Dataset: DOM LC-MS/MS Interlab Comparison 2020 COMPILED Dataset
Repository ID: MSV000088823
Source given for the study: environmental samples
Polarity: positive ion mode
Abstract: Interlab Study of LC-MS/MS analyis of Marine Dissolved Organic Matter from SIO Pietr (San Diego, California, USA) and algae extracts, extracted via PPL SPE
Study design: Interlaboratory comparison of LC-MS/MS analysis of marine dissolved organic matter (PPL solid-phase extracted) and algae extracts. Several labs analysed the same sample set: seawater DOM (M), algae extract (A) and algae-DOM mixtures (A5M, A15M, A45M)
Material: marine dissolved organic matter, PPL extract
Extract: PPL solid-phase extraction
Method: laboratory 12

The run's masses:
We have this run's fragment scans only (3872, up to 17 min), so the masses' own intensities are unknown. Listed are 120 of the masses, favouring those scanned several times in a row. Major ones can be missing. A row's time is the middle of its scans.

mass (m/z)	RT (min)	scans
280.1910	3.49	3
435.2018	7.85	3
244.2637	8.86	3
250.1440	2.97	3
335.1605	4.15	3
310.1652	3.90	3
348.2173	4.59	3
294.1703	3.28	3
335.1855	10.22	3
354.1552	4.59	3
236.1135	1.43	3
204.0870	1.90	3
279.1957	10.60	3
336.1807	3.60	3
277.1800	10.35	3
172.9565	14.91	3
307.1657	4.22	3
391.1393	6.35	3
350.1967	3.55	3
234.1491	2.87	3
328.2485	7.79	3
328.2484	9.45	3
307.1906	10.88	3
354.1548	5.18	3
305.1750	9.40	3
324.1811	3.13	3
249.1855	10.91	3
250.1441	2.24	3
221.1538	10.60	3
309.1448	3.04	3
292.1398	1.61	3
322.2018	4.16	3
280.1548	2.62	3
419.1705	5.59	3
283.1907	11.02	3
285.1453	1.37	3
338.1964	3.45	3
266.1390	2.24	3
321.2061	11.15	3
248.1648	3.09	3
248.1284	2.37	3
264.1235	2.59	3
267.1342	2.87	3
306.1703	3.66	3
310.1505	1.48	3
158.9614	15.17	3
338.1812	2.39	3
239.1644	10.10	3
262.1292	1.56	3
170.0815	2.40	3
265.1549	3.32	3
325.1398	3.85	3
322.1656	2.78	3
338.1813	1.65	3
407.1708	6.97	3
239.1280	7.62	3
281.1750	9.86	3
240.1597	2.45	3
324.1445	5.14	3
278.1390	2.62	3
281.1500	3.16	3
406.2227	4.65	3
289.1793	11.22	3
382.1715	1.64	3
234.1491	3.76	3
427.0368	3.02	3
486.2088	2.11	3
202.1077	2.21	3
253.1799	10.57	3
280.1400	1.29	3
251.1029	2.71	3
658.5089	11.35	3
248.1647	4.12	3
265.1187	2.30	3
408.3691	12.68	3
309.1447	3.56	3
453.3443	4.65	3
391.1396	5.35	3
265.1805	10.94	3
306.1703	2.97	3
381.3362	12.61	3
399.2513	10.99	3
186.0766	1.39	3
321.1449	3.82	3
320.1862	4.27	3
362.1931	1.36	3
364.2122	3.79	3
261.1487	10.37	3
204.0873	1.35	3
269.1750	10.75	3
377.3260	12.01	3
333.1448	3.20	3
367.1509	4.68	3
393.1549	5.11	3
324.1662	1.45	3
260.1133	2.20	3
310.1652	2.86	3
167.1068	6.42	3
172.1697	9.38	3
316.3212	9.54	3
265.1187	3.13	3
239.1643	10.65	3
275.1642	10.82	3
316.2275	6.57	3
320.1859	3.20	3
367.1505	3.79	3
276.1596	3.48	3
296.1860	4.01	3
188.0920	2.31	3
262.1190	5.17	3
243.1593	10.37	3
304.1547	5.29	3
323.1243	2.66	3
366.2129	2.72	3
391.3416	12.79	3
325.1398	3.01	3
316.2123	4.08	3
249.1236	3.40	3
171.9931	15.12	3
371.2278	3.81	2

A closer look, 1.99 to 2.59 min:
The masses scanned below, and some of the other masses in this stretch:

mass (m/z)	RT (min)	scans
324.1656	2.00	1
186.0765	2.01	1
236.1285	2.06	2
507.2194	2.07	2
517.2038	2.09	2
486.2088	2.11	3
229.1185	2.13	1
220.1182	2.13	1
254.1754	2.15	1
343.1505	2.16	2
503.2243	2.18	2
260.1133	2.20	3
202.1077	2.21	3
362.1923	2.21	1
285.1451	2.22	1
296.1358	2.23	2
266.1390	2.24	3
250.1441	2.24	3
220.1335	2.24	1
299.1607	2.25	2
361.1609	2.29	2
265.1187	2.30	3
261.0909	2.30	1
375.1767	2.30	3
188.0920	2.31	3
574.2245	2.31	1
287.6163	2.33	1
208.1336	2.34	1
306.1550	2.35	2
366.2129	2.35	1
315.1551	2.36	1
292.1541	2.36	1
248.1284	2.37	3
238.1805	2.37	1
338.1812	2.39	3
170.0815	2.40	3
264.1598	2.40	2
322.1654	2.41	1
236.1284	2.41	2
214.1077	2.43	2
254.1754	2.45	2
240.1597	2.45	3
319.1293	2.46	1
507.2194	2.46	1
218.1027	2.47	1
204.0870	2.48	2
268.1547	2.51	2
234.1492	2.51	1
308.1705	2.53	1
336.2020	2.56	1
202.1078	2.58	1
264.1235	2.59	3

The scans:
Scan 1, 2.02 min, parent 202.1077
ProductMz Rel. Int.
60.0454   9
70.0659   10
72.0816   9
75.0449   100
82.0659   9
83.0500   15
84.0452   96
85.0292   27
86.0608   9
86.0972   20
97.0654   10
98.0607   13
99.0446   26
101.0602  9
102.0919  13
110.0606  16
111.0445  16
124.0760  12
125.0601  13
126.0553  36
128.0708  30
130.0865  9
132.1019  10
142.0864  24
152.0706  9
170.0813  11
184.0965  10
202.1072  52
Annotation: Assigned product ions: 126.0553 C6H8NO2+, 84.0452 C4H6NO+, 75.0449 C3H7O2+. The ion is C9H16NO4+. Confidence 1.00.

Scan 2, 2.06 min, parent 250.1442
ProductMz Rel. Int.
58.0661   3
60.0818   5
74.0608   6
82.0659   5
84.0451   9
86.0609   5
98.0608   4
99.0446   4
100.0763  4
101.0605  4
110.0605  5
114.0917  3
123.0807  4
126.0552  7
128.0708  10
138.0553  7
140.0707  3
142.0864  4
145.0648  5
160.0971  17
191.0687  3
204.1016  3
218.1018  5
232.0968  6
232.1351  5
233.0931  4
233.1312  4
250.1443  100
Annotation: Assigned product ions: 160.0971 C7H14NO3+, 138.0553 C7H8NO2+, 128.0708 C6H10NO2+, 84.0451 C4H6NO+. The ion is C14H20NO3+. Confidence 0.92.

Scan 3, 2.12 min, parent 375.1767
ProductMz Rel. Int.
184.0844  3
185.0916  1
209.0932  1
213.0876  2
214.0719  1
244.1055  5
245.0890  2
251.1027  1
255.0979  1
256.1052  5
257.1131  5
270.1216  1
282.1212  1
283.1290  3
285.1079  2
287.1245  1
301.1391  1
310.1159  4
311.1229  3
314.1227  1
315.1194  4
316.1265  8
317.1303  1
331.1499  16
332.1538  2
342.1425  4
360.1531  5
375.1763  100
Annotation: Fragment formulas: 331.1499 C14H23N2O7+, 315.1194 C13H19N2O7+, 285.1079 C12H17N2O6+, 283.1290 C13H19N2O5+, 257.1131 C11H17N2O5+, 213.0876 C9H13N2O4+. C16H27N2O8+; most likely C16H26N2O8 as [M+H]+. No structure assigned. Confidence 0.90.

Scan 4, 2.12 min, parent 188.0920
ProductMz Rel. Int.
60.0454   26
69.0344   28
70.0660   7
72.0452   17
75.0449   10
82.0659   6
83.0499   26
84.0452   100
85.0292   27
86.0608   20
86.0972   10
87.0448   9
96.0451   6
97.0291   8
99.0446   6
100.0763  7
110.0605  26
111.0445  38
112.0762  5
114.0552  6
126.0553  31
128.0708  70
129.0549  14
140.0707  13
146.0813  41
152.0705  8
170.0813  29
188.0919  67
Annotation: Fragment formulas: 146.0813 C6H12NO3+, 128.0708 C6H10NO2+, 111.0445 C6H7O2+, 84.0452 C4H6NO+. The ion is C8H14NO4+. Confidence 1.00.

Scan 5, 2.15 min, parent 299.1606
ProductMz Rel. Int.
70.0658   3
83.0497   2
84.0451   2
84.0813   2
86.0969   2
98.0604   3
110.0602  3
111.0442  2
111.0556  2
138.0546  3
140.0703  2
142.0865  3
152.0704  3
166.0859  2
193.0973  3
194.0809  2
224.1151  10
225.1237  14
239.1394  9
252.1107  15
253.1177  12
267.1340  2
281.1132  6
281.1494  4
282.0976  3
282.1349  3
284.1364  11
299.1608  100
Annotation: Peaks explained: 281.1494 C14H21N2O4+, 239.1394 C12H19N2O3+, 225.1237 C11H17N2O3+, 70.0658 C4H8N+. Tentative composition C14H23N2O5+. Confidence 0.80.

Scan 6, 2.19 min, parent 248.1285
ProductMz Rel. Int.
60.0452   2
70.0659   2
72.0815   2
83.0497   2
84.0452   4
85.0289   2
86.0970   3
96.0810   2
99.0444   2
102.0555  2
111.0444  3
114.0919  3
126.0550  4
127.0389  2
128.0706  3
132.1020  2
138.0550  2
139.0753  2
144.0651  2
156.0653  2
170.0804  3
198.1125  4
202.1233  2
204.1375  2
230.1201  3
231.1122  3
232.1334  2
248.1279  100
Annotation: The ion is C14H18NO3+. Confidence 0.99.

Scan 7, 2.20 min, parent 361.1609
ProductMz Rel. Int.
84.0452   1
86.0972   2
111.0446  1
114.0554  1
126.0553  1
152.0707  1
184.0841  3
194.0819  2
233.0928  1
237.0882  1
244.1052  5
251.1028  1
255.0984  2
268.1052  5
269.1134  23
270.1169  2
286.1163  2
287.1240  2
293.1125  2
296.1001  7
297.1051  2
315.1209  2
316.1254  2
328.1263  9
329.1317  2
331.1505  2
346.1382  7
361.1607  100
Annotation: Assigned product ions: 269.1134 C12H17N2O5+, 268.1052 C9H18NO8+, 86.0972 C5H12N+. C15H25N2O8+; most likely C15H24N2O8 as [M+H]+. No structure assigned. Confidence 0.95. Class: Carboxylic acids and derivatives.

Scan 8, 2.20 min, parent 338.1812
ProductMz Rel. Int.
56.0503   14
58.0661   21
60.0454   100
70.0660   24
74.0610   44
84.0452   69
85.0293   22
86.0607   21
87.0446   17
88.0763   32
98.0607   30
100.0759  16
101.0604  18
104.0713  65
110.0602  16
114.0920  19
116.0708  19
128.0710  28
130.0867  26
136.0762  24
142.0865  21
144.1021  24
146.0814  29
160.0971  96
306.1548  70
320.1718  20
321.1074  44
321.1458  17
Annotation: Peaks explained: 306.1548 C13H24NO7+, 160.0971 C7H14NO3+, 104.0713 C4H10NO2+, 84.0452 C4H6NO+, 74.0610 C3H8NO+, 60.0454 C2H6NO+. The ion is C14H28NO8+. Confidence 0.99.

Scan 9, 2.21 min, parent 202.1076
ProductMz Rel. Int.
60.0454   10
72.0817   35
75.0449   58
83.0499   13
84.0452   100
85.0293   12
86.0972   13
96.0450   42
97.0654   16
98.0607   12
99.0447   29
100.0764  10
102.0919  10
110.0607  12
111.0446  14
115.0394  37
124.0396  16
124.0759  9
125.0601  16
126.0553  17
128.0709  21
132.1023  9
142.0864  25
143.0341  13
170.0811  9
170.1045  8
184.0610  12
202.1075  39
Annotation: Assigned product ions: 115.0394 C5H7O3+, 99.0447 C5H7O2+, 96.0450 C5H6NO+, 84.0452 C4H6NO+, 75.0449 C3H7O2+, 72.0817 C4H10N+. The ion is C9H16NO4+. Confidence 0.99.

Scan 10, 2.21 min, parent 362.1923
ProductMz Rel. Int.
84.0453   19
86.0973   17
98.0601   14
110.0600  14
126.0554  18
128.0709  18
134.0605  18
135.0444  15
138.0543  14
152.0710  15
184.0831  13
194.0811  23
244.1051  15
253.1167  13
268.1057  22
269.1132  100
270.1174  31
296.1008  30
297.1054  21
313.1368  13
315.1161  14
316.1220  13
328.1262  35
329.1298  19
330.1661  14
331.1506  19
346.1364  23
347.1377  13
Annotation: Tentative composition C15H28N3O7+. This spectrum alone may not be enough to confirm it. Confidence 0.62.

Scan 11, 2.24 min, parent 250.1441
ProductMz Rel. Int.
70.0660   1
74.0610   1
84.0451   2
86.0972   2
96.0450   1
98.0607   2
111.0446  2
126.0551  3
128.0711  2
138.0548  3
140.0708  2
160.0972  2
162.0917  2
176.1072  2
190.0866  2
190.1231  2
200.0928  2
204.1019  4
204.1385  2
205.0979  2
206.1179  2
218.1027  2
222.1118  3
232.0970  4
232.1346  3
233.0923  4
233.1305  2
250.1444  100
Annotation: Tentative composition C14H20NO3+. Confidence 0.88.

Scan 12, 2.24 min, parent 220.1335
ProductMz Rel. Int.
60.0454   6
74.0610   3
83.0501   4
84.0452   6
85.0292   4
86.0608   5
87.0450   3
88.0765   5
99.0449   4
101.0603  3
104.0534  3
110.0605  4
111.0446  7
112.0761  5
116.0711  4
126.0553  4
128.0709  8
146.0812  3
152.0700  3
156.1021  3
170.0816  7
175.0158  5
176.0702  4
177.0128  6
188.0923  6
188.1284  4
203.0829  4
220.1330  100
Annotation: Peaks explained: 128.0709 C6H10NO2+, 111.0446 C6H7O2+. C13H18NO2+; most likely C13H17NO2 as [M+H]+. No structure assigned. Confidence 0.73.

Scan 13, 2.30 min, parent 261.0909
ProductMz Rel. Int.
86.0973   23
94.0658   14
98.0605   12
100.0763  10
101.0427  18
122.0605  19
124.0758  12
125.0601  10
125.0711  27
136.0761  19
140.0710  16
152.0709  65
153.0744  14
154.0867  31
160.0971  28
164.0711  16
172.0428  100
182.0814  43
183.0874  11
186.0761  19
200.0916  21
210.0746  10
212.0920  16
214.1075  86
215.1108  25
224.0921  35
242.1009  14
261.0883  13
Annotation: Tentative composition C10H17N2O4S+. This spectrum alone may not be enough to confirm it. Confidence 0.66.

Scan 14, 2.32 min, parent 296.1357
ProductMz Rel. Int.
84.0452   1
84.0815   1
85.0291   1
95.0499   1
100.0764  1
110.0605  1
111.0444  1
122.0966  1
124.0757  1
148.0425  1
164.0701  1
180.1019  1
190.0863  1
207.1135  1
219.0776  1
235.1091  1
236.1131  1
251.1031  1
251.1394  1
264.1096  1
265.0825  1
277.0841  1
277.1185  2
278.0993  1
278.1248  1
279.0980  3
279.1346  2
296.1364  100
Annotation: Tentative composition C11H22NO8+. This scan alone may not settle the call.

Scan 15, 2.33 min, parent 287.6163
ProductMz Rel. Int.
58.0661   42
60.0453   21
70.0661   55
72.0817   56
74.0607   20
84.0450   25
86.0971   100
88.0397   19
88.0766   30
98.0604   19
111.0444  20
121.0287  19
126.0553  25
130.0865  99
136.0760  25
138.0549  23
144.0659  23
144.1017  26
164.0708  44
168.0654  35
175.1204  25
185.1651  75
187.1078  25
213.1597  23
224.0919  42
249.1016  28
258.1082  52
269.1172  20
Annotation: Fragments with one fitting formula: 86.0971 C5H12N+, 84.0450 C4H6NO+, 72.0817 C4H10N+, 70.0661 C4H8N+, 58.0661 C3H8N+.

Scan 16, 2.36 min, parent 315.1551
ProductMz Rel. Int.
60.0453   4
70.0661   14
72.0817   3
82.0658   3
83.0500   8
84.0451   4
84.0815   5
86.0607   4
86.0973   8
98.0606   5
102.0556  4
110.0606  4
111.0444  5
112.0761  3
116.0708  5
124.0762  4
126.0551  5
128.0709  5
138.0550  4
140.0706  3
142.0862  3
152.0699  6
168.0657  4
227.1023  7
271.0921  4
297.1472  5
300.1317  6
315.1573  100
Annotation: Assigned ions: 227.1023 C10H15N2O4+, 86.0973 C5H12N+, 83.0500 C5H7O+, 70.0661 C4H8N+. C14H23N2O6+; most likely C14H22N2O6 as [M+H]+. No structure assigned. Confidence 0.77.

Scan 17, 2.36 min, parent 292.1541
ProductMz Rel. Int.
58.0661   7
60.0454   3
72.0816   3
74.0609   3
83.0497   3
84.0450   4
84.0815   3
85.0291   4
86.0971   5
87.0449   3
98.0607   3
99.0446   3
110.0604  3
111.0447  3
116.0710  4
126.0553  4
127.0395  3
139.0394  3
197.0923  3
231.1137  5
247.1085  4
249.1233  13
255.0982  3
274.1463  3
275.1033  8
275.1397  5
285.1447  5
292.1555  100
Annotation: C16H22NO4+; most likely C16H21NO4 as [M+H]+. No structure assigned. This scan alone may not settle the call. Confidence 0.73.

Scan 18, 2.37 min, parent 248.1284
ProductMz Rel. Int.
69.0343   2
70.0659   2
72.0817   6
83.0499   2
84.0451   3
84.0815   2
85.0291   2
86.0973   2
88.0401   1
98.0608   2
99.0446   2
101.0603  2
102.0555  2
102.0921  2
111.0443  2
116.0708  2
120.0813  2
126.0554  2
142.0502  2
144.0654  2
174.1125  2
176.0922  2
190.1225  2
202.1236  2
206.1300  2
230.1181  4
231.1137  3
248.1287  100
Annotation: Fragment formulas: 230.1181 C14H16NO2+, 144.0654 C6H10NO3+, 84.0451 C4H6NO+, 72.0817 C4H10N+. The ion is C14H18NO3+. Confidence 0.98.

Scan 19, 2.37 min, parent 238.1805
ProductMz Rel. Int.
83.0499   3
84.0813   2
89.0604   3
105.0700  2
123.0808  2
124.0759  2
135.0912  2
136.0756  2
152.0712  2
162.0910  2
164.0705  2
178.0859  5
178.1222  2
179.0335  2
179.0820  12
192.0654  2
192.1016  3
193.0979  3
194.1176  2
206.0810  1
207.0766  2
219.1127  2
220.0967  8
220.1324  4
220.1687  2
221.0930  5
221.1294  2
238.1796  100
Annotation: Assigned ions: 152.0712 C8H10NO2+, 83.0499 C5H7O+. Tentative composition C14H24NO2+.

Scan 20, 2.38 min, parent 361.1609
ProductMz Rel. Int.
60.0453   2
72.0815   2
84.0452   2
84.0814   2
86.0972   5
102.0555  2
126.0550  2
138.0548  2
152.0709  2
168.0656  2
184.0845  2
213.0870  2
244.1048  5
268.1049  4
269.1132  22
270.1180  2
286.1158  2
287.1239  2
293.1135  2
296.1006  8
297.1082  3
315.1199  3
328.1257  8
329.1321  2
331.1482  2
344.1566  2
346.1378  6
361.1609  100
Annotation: Fragment formulas: 269.1132 C12H17N2O5+, 244.1048 C7H18NO8+. C15H25N2O8+; most likely C15H24N2O8 as [M+H]+. No structure assigned. Confidence 0.85.

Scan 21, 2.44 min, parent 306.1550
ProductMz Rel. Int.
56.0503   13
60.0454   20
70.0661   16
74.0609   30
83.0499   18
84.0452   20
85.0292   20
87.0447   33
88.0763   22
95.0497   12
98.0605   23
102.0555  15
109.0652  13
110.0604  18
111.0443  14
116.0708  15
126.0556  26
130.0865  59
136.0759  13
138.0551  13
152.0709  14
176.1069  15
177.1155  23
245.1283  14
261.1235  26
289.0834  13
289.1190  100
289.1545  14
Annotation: The ion is C13H24NO7+. This scan alone may not settle the call. Confidence 0.95.

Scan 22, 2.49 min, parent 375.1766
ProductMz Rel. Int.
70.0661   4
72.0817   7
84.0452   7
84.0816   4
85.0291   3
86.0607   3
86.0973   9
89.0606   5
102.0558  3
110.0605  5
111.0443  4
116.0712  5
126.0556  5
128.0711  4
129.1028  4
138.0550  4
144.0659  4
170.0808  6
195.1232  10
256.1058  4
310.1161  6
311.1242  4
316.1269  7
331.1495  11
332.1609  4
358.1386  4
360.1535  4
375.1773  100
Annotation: Tentative composition C16H27N2O8+. This scan alone may not settle the call. Confidence 0.88.

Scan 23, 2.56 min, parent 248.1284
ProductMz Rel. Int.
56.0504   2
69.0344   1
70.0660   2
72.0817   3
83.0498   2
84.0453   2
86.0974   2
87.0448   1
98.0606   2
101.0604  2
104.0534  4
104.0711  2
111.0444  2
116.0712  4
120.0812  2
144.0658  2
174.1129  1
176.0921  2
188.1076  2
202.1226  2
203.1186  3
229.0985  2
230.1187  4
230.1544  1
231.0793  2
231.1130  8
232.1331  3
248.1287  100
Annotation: Fragment formulas: 230.1187 C14H16NO2+, 116.0712 C5H10NO2+. Tentative composition C14H18NO3+. Confidence 0.84.

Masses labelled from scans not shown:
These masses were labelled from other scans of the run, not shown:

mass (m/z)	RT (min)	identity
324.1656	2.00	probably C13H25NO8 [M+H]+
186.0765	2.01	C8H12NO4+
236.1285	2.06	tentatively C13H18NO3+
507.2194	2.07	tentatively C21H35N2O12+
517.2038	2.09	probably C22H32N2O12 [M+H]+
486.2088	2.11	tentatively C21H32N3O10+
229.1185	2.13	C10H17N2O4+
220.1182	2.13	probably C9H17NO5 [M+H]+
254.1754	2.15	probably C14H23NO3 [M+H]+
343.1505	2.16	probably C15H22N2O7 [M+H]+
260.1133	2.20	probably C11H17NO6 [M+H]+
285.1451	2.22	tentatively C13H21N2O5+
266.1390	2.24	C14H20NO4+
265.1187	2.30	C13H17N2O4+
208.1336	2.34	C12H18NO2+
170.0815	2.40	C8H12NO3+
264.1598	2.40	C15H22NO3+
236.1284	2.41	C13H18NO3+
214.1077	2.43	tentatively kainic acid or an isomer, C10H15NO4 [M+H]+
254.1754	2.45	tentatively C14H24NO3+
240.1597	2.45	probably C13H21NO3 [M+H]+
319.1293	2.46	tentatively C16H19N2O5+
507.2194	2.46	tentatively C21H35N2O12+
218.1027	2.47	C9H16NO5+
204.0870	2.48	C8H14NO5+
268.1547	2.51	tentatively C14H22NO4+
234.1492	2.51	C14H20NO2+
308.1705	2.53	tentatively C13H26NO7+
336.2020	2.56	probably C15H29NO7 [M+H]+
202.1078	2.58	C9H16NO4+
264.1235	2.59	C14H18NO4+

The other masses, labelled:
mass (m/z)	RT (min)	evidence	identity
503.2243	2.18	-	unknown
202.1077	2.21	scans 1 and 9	C9H16NO4+
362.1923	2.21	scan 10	tentatively C15H28N3O7+
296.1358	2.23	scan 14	tentatively C11H22NO8+
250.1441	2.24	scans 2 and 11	C14H20NO3+
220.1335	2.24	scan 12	probably C13H17NO2 [M+H]+
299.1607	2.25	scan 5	tentatively C14H23N2O5+
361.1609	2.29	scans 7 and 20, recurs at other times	probably C15H24N2O8 [M+H]+ (perhaps background, or a peak's tail)
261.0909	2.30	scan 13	tentatively C10H17N2O4S+
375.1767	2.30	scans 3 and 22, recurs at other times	probably C16H26N2O8 [M+H]+ (perhaps background, or a peak's tail)
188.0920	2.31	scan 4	C8H14NO4+
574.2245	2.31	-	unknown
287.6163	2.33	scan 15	unknown
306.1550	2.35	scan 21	probably C13H24NO7+
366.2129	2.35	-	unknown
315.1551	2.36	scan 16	probably C14H22N2O6 [M+H]+
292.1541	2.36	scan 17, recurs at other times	probably C16H21NO4 [M+H]+ (perhaps background, or a peak's tail)
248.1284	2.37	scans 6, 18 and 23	C14H18NO3+
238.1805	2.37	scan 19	tentatively C14H24NO2+
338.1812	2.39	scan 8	C14H28NO8+
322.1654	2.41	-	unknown